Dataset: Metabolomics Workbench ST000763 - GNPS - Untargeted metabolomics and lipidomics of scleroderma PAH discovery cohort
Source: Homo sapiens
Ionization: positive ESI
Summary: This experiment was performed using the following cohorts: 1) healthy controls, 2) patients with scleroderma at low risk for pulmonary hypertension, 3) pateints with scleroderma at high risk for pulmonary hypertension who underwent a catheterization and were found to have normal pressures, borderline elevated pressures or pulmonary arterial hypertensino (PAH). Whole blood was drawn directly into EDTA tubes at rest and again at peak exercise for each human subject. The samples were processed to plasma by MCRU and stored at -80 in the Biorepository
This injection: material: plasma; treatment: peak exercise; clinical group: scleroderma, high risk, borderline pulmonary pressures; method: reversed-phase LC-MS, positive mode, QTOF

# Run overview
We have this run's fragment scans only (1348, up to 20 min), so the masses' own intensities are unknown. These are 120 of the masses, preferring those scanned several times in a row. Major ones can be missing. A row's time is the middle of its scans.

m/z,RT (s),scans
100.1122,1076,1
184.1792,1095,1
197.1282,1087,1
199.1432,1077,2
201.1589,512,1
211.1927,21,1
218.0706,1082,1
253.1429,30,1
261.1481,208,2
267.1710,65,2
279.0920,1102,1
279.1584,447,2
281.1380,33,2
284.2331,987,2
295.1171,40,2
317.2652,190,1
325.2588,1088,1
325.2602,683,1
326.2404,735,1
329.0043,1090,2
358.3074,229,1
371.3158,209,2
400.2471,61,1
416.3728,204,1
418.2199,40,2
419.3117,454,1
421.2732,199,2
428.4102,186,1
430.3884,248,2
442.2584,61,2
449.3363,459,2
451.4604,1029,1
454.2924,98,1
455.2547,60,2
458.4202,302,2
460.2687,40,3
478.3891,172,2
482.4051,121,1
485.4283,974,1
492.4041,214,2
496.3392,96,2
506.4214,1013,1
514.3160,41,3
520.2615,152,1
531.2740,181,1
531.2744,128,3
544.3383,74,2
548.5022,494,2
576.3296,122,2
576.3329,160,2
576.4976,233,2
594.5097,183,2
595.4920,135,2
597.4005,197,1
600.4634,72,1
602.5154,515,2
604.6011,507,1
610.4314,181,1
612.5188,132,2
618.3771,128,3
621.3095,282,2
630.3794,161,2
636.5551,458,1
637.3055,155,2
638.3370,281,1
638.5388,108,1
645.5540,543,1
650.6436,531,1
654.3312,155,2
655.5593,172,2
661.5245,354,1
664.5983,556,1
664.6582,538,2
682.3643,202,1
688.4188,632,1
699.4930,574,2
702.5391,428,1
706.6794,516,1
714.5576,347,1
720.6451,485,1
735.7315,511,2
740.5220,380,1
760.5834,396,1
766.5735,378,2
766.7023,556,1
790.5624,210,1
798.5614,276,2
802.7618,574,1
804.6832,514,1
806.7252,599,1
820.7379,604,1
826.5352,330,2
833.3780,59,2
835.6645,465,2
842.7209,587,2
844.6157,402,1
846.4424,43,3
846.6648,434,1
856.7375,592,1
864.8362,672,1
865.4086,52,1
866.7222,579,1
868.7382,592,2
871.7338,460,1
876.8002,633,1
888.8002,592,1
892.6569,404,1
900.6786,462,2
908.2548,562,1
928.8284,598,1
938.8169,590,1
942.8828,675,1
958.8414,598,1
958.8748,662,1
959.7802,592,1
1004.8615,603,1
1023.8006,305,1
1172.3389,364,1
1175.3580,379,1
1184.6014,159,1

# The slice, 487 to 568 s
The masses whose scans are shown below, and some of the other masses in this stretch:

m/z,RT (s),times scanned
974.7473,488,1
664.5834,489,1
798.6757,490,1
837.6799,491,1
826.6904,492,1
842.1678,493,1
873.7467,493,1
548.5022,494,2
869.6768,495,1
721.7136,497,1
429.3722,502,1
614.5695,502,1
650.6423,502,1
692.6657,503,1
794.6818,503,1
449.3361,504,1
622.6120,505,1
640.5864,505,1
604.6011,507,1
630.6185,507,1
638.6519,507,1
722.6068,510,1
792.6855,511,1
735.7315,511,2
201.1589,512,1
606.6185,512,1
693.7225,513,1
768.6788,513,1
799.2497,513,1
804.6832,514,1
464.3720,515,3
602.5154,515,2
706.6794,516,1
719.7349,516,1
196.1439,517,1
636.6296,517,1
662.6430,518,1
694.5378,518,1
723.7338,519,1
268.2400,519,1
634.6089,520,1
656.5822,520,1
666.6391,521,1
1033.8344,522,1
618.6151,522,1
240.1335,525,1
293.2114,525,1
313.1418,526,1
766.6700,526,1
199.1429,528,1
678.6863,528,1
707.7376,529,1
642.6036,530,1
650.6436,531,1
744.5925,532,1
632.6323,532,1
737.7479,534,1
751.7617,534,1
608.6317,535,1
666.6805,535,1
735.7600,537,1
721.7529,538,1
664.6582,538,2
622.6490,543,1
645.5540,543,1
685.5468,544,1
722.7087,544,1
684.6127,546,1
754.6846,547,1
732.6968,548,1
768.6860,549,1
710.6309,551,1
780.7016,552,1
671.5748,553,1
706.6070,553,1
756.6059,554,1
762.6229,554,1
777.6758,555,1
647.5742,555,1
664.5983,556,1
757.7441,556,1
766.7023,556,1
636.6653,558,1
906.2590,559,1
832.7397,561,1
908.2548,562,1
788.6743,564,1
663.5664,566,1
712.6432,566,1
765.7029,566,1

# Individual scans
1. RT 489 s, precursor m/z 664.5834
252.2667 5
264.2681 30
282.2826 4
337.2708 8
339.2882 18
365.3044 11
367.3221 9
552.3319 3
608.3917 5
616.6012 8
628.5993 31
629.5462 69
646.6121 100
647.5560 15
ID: Tentative composition C41H78NO5+. A better scan would help confirm this.

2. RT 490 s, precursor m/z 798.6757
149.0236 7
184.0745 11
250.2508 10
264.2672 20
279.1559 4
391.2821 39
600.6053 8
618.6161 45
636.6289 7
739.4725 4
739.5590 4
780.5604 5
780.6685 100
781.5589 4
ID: Likely formula C47H91NO8 ([M+H]+, ion C47H92NO8+). (p = 0.97).
Fragment ions: m/z 780.6685 C47H90NO7+ | m/z 636.6289 C41H82NO3+ | m/z 618.6161 C41H80NO2+ | m/z 600.6053 C41H78NO+ | m/z 391.2821 C24H39O4+ | m/z 264.2672 C18H34N+ | m/z 149.0236 C8H5O3+

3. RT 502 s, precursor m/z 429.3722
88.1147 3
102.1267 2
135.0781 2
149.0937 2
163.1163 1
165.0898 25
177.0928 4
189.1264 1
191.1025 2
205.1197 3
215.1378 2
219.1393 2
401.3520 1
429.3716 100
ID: The ion is C29H49O2+. A better scan would help confirm this.

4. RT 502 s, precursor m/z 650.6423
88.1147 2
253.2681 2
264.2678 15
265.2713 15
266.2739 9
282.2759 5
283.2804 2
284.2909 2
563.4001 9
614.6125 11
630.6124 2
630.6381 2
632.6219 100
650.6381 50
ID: The ion is C42H84NO3+. A better scan would help confirm this. Much of the strong signal is not assigned to this ion.

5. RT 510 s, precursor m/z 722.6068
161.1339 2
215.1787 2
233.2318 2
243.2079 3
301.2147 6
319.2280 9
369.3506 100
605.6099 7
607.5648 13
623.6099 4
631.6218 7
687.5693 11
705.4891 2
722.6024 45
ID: Likely the lipid CE 20:4;O2 (C47H76O4, [M+NH4]+). (p = 0.89).
Fragment ions: m/z 722.6024 C47H80NO4+ (precursor) | m/z 687.5693 C47H75O3+ | m/z 631.6218 C46H79+ | m/z 607.5648 C39H75O4+ | m/z 369.3506 C27H45+ | m/z 319.2280 C20H31O3+ | m/z 301.2147 C20H29O2+

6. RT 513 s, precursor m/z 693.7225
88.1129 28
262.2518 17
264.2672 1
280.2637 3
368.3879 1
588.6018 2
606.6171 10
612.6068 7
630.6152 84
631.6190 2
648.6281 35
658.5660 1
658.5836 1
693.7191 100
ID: Reads as inorganic or metal-containing ion. A better scan would help confirm this. (p = 0.78)

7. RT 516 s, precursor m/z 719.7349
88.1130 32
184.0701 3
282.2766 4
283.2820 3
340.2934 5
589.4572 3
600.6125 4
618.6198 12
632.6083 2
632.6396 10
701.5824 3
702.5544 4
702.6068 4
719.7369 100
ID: Low-mass fragments fit 88.1130 C5H14N+. Formula candidates: C47H95N2O2+, score 0.12.

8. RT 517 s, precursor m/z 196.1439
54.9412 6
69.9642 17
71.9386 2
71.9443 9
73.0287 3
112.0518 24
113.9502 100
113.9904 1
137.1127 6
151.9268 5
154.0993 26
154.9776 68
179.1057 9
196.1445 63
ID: Tentative composition C10H18N3O+. This ion alone may not settle the call. Much of the strong signal is not assigned to this ion.

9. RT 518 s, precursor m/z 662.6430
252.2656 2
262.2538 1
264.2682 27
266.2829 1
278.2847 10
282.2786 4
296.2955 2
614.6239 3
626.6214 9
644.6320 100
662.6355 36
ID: Tentatively the lipid Cer 43:2;O2 (C43H83NO3, [M+H]+). (p = 0.58).
Fragment ions: m/z 644.6320 C43H82NO2+ | m/z 626.6214 C43H80NO+ | m/z 282.2786 C18H36NO+ | m/z 278.2847 C19H36N+ | m/z 264.2682 C18H34N+

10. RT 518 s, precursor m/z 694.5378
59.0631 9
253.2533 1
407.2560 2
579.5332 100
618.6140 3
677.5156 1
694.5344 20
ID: The ion is C37H77NO8P+. A better scan would help confirm this.

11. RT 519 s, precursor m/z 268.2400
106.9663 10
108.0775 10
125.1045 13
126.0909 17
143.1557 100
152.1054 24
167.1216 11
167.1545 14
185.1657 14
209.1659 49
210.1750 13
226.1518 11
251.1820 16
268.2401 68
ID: Mass differences fit C3H9N to 209.1659. Low-mass fragments fit 167.1545 C10H19N2+.

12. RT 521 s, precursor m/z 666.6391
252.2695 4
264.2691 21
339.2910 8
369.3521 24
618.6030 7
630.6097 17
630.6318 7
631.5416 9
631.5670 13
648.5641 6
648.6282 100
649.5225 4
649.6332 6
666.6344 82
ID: Mass differences fit H2O to 648.6282. Formula candidates: C42H84NO4+, score 0.95. If right, neutral C42H83NO4, [M+H]+. Assuming C42H84NO4+: peaks explained: 648.6282 C42H82NO3+, 339.2910 C21H39O3+, 264.2691 C18H34N+, 252.2695 C17H34N+. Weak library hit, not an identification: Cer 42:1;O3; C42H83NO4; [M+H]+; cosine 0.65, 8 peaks.

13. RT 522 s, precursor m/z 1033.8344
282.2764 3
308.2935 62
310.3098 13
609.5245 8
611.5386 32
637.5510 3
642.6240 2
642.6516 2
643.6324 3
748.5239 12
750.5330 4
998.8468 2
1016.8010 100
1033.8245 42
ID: Tentative composition C61H114N2O8P+. (p = 0.65).
Possible structures for C61H110NO8P [M+NH4]+ (probability): CCC=CCC=CCC=CCC=CCC=CCCCCCCCCCCCCCCCCCCCCCC(=O)OCC(O)COP(=O)(O)OCCNC(=O)CCCCCCCCCC=CCCCCCC: 0.14 | CCCCC=CCCCCCCCCCCCCOCC(COP(=O)(O)OCCNC(=O)CCCCCCCCCC=CCCCCCC)OC(=O)CCCC=CCC=CCC=CCC=CCCCCC: 0.12 | something else: 0.74
Fragment ions: m/z 1033.8245 C61H114N2O8P+ (precursor) | m/z 1016.8010 C61H111NO8P+ | m/z 748.5239 C43H75NO7P+ | m/z 310.3098 C20H40NO+ | m/z 308.2935 C20H38NO+

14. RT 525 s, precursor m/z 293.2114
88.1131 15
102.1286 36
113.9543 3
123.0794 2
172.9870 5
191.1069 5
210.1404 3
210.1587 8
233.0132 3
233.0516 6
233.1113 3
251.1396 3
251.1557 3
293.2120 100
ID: Low-mass fragments fit 102.1286 C6H16N+, 88.1131 C5H14N+.

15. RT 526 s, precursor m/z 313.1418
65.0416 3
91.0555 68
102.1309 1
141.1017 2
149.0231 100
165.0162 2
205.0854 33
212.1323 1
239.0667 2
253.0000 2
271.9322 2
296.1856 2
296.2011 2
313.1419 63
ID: Likely Benzyl butyl phthalate, CCCCOC(=O)c1ccccc1C(=O)OCc1ccccc1 or a close isomer (C19H20O4, [M+H]+). (p = 0.79). Likely class: Benzene and substituted derivatives. A better scan would help confirm this.
Fragment ions: m/z 313.1419 C19H21O4+ (precursor) | m/z 205.0854 C12H13O3+ | m/z 149.0231 C8H5O3+

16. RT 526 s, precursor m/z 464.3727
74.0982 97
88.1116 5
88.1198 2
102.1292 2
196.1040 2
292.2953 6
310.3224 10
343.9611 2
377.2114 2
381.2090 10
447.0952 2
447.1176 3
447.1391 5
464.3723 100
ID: Tentative composition C28H50NO4+. A better scan would help confirm this.

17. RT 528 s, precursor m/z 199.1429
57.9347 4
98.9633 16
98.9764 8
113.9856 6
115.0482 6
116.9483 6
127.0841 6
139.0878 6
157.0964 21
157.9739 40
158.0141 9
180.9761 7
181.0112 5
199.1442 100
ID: Mass differences fit C3H6 to 157.0964.

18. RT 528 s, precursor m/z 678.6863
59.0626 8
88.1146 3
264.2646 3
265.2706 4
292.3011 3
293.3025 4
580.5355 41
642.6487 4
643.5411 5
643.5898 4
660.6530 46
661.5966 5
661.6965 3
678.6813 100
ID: Reads as inorganic or metal-containing ion. A better scan would help confirm this. (p = 0.78)

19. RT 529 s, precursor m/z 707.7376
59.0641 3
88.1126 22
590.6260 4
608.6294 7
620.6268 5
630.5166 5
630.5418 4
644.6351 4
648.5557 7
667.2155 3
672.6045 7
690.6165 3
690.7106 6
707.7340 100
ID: Mass differences fit NH3 to 690.7106. Low-mass fragments fit 88.1126 C5H14N+.

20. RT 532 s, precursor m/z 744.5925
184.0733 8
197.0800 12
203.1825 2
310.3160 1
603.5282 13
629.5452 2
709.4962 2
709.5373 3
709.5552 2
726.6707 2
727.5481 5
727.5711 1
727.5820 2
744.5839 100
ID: Level 3: PC O-34:2 | C42H82NO7P | [M+H]+. Sum composition; the individual chains are not resolved.
Fragment ions: m/z 744.5839 C42H83NO7P+ (precursor) | m/z 709.5552 C42H78O6P+ | m/z 197.0800 C10H13O4+ | m/z 184.0733 C5H15NO4P+

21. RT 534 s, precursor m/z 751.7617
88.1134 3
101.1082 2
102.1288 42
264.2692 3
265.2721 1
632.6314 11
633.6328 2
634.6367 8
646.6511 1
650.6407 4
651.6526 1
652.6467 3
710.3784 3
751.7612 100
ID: Low-mass fragments fit 102.1288 C6H16N+, 101.1082 C5H13N2+. Formula candidates: C48H99N2O3+, score 0.16.

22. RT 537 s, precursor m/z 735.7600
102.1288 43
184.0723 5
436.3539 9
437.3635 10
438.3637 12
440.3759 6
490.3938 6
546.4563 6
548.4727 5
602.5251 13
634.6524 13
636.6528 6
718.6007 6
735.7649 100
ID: Low-mass fragments fit 102.1288 C6H16N+.

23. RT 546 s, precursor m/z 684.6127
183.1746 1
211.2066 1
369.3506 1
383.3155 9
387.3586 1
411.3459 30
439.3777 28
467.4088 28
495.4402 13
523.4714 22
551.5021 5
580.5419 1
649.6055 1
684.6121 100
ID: [M+NH4]+ of TG 38:0, C41H78O6 (rule-based lipid annotation).
Fragment ions: m/z 684.6121 C41H82NO6+ (precursor) | m/z 551.5021 C35H67O4+ | m/z 523.4714 C33H63O4+ | m/z 495.4402 C31H59O4+ | m/z 467.4088 C29H55O4+ | m/z 439.3777 C27H51O4+ | m/z 411.3459 C25H47O4+ | m/z 383.3155 C23H43O4+ | m/z 369.3506 C27H45+

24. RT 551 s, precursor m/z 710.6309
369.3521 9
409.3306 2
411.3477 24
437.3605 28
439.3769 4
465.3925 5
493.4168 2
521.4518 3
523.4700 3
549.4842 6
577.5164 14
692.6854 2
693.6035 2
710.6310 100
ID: triacylglycerol; TG 40:1; C43H80O6; [M+NH4]+.
Fragment ions: m/z 710.6310 C43H84NO6+ (precursor) | m/z 693.6035 C43H81O6+ | m/z 577.5164 C37H69O4+ | m/z 523.4700 C33H63O4+ | m/z 465.3925 C29H53O4+ | m/z 439.3769 C27H51O4+ | m/z 437.3605 C27H49O4+ | m/z 411.3477 C25H47O4+ | m/z 409.3306 C25H45O4+ | m/z 369.3521 C27H45+

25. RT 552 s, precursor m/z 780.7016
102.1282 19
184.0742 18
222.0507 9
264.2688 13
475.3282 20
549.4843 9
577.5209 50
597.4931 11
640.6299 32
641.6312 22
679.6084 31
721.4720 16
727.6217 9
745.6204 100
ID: The ion is C48H94NO6+.

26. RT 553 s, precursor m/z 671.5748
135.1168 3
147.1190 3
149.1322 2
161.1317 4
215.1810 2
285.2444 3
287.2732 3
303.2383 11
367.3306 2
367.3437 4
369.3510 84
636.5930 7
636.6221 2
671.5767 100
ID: Likely the lipid CE 20:5 (C47H74O2, [M+H]+). A better scan would help confirm this. (p = 0.71).
Fragment ions: m/z 671.5767 C47H75O2+ (precursor) | m/z 369.3510 C27H45+ | m/z 161.1317 C12H17+

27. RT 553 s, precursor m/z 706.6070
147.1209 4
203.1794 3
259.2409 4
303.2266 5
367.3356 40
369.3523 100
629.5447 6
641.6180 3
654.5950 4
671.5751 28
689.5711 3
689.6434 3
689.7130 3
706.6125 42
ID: [M+NH4]+ of CE 20:4;O, C47H76O3. (p = 0.96).
Fragment ions: m/z 706.6125 C47H80NO3+ (precursor) | m/z 671.5751 C47H75O2+ | m/z 369.3523 C27H45+ | m/z 367.3356 C27H43+ | m/z 259.2409 C19H31+

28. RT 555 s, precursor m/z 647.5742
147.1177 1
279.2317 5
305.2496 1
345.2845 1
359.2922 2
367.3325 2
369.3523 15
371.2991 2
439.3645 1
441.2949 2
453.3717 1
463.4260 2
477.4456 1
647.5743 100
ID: Likely formula C45H74O2 ([M+H]+, ion C45H75O2+). A better scan would help confirm this. (p = 0.71).
Fragment ions: m/z 647.5743 C45H75O2+ (precursor) | m/z 477.4456 C35H57+ | m/z 453.3717 C31H49O2+ | m/z 369.3523 C27H45+ | m/z 305.2496 C20H33O2+ | m/z 279.2317 C18H31O2+ | m/z 147.1177 C11H15+

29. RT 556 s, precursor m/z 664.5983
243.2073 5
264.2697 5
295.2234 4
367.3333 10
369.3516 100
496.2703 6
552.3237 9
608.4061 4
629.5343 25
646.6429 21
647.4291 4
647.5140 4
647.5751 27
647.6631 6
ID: Appears at about the same time as scan 28, and together they fit one molecule, C45H74O2, as [M+H]+ there and [M+NH4]+ here. CE 18:3, C45H74O2, [M+NH4]+; cholesteryl ester by its class-specific fragments.
Fragment ions: m/z 647.5751 C45H75O2+ | m/z 369.3516 C27H45+ | m/z 264.2697 C18H34N+

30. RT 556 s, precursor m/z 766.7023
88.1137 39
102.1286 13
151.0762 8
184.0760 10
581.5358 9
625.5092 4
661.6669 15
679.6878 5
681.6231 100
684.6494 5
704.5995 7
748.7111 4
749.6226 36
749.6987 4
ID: Low-mass fragments fit 151.0762 C9H11O2+, 102.1286 C6H16N+.

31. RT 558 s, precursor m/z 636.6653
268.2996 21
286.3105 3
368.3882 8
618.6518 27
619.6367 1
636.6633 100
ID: Tentatively N-[(2S,3R)-3-hydroxyoctadecan-2-yl]tetracosanamide, CCCCCCCCCCCCCCCCCCCCCCCC(=O)NC(C)C(O)CCCCCCCCCCCCCCC or a related isomer (C42H85NO2, [M+H]+). (p = 0.53).
Fragment ions: m/z 636.6633 C42H86NO2+ (precursor) | m/z 619.6367 C42H83O2+ | m/z 618.6518 C42H84NO+ | m/z 368.3882 C24H50NO+ | m/z 286.3105 C18H40NO+ | m/z 268.2996 C18H38N+

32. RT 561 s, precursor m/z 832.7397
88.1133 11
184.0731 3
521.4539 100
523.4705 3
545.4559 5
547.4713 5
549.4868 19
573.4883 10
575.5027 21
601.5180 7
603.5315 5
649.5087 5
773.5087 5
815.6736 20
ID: The ion is C52H98NO6+. (p = 0.97). Likely class: Glycerolipids.
Fragment ions: m/z 603.5315 C39H71O4+ | m/z 601.5180 C39H69O4+ | m/z 575.5027 C37H67O4+ | m/z 573.4883 C37H65O4+ | m/z 549.4868 C35H65O4+ | m/z 547.4713 C35H63O4+ | m/z 545.4559 C35H61O4+ | m/z 521.4539 C33H61O4+

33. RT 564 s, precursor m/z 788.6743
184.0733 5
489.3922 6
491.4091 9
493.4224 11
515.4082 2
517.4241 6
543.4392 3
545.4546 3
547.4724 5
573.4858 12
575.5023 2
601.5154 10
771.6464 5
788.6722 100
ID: [M+NH4]+ of TG 46:4, C49H86O6 (rule-based lipid annotation).
Fragment ions: m/z 788.6722 C49H90NO6+ (precursor) | m/z 771.6464 C49H87O6+ | m/z 601.5154 C39H69O4+ | m/z 575.5023 C37H67O4+ | m/z 573.4858 C37H65O4+ | m/z 547.4724 C35H63O4+ | m/z 545.4546 C35H61O4+ | m/z 543.4392 C35H59O4+ | m/z 517.4241 C33H57O4+ | m/z 515.4082 C33H55O4+ | m/z 493.4224 C31H57O4+ | m/z 491.4091 C31H55O4+ | m/z 489.3922 C31H53O4+

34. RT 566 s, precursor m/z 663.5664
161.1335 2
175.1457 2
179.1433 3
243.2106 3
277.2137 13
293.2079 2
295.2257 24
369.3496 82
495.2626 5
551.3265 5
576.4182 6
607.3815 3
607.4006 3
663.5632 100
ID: Formula candidates: C40H75N2O5+, score 0.39.

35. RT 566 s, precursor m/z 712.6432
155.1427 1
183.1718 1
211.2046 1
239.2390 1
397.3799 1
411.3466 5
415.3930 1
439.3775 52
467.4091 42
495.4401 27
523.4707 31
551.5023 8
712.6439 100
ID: Lipid: TG 40:0 (C43H82O6, [M+NH4]+).
Fragment ions: m/z 712.6439 C43H86NO6+ (precursor) | m/z 551.5023 C35H67O4+ | m/z 523.4707 C33H63O4+ | m/z 495.4401 C31H59O4+ | m/z 467.4091 C29H55O4+ | m/z 439.3775 C27H51O4+ | m/z 411.3466 C25H47O4+

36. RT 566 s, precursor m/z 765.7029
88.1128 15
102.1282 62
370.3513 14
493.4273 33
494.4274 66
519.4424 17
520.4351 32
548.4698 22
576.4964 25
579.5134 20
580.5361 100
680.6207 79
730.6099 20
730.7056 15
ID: Low-mass fragments fit 102.1282 C6H16N+, 88.1128 C5H14N+.

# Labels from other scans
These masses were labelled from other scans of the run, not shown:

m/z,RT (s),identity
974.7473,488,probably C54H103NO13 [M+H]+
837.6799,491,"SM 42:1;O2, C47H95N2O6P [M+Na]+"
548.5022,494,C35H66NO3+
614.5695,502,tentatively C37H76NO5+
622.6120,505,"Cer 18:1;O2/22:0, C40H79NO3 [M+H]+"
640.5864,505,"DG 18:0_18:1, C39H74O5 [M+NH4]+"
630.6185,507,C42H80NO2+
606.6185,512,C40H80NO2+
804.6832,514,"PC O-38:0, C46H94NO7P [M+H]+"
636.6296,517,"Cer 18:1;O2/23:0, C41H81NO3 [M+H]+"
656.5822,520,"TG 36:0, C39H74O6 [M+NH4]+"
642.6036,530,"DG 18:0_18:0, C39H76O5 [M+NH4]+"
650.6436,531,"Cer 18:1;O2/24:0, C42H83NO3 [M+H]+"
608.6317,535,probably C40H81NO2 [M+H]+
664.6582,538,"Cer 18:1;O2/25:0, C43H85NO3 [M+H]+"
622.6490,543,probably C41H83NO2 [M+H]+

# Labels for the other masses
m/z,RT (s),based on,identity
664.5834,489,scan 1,tentatively C41H78NO5+
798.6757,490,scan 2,probably C47H91NO8 [M+H]+
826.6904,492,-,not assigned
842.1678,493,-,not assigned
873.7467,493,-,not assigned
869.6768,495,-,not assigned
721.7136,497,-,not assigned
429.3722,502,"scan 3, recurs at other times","probably C29H49O2+ (perhaps background, or a peak's tail)"
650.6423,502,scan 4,probably C42H84NO3+ (the spectrum may be mixed)
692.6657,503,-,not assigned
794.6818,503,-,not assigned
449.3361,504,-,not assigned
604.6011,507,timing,probably [M+H-H2O]+ of the molecule that gives 622.6120 (Cer 18:1;O2/22:0)
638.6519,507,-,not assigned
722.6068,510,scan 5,"likely CE 20:4;O2, C47H76O4 [M+NH4]+"
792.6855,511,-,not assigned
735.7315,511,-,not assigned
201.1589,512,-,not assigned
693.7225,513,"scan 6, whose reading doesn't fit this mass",not assigned
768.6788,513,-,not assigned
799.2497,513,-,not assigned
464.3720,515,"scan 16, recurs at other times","tentatively C28H50NO4+ (perhaps background, or a peak's tail)"
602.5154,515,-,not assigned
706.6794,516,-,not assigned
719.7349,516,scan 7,not assigned
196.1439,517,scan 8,tentatively C10H18N3O+ (the spectrum may be mixed)
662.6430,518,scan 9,"tentatively Cer 43:2;O2, C43H83NO3 [M+H]+"
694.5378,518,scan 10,probably C37H77NO8P+
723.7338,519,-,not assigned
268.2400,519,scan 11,not assigned
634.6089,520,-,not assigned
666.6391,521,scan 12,not assigned
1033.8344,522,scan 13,tentatively C61H114N2O8P+
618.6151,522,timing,probably [M+H-H2O]+ of the molecule that gives 636.6296 (Cer 18:1;O2/23:0)
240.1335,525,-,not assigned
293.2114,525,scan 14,not assigned
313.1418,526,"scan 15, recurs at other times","likely Benzyl butyl phthalate or an isomer, C19H20O4 [M+H]+, usually a lab contaminant (perhaps background, or a peak's tail)"
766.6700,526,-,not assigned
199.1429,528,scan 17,not assigned
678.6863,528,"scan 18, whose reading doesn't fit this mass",not assigned
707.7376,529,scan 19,not assigned
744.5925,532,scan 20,"PC O-34:2, C42H82NO7P [M+H]+"
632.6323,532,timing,probably [M+H-H2O]+ of the molecule that gives 650.6436 (Cer 18:1;O2/24:0)
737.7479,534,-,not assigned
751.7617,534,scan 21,not assigned
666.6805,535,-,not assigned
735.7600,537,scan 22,not assigned
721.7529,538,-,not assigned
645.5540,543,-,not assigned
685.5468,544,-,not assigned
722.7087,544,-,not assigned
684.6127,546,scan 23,"TG 38:0, C41H78O6 [M+NH4]+"
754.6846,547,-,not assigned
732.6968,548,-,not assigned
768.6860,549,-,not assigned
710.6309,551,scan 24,"TG 40:1, C43H80O6 [M+NH4]+"
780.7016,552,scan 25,probably C48H94NO6+
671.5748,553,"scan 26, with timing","likely CE 20:5, C47H74O2 [M+H]+, though it may just be [M+H-H2O]+ of the molecule that gives 706.6070 (CE 20:4;O)"
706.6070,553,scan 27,"CE 20:4;O, C47H76O3 [M+NH4]+"
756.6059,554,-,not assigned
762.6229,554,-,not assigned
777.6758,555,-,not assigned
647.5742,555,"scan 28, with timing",probably [M+H]+ of the molecule that gives 664.5983 (CE 18:3)
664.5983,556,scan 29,"CE 18:3, C45H74O2 [M+NH4]+"
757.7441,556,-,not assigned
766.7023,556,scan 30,not assigned
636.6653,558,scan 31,"tentatively N-[(2S,3R)-3-hydroxyoctadecan-2-yl]tetracosanamide or an isomer, C42H85NO2 [M+H]+"
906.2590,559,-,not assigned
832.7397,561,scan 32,C52H98NO6+
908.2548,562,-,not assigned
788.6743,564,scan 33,"TG 46:4, C49H86O6 [M+NH4]+"
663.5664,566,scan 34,not assigned
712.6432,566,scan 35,"TG 40:0, C43H82O6 [M+NH4]+"
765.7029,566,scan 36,not assigned

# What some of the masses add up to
- At 505 s, 2 masses probably come from one molecule, Cer 18:1;O2/22:0 (C40H79NO3): 622.6120 [M+H]+ and 604.6011 [M+H-H2O]+.
- At 517 s, 2 masses probably come from one molecule, Cer 18:1;O2/23:0 (C41H81NO3): 636.6296 [M+H]+ and 618.6151 [M+H-H2O]+.
- At 531 s, 2 masses probably come from one molecule, Cer 18:1;O2/24:0 (C42H83NO3): 650.6436 [M+H]+ and 632.6323 [M+H-H2O]+.
- At 556 s, 2 masses probably come from one molecule, CE 18:3 (C45H74O2): 664.5983 [M+NH4]+ and 647.5742 [M+H]+.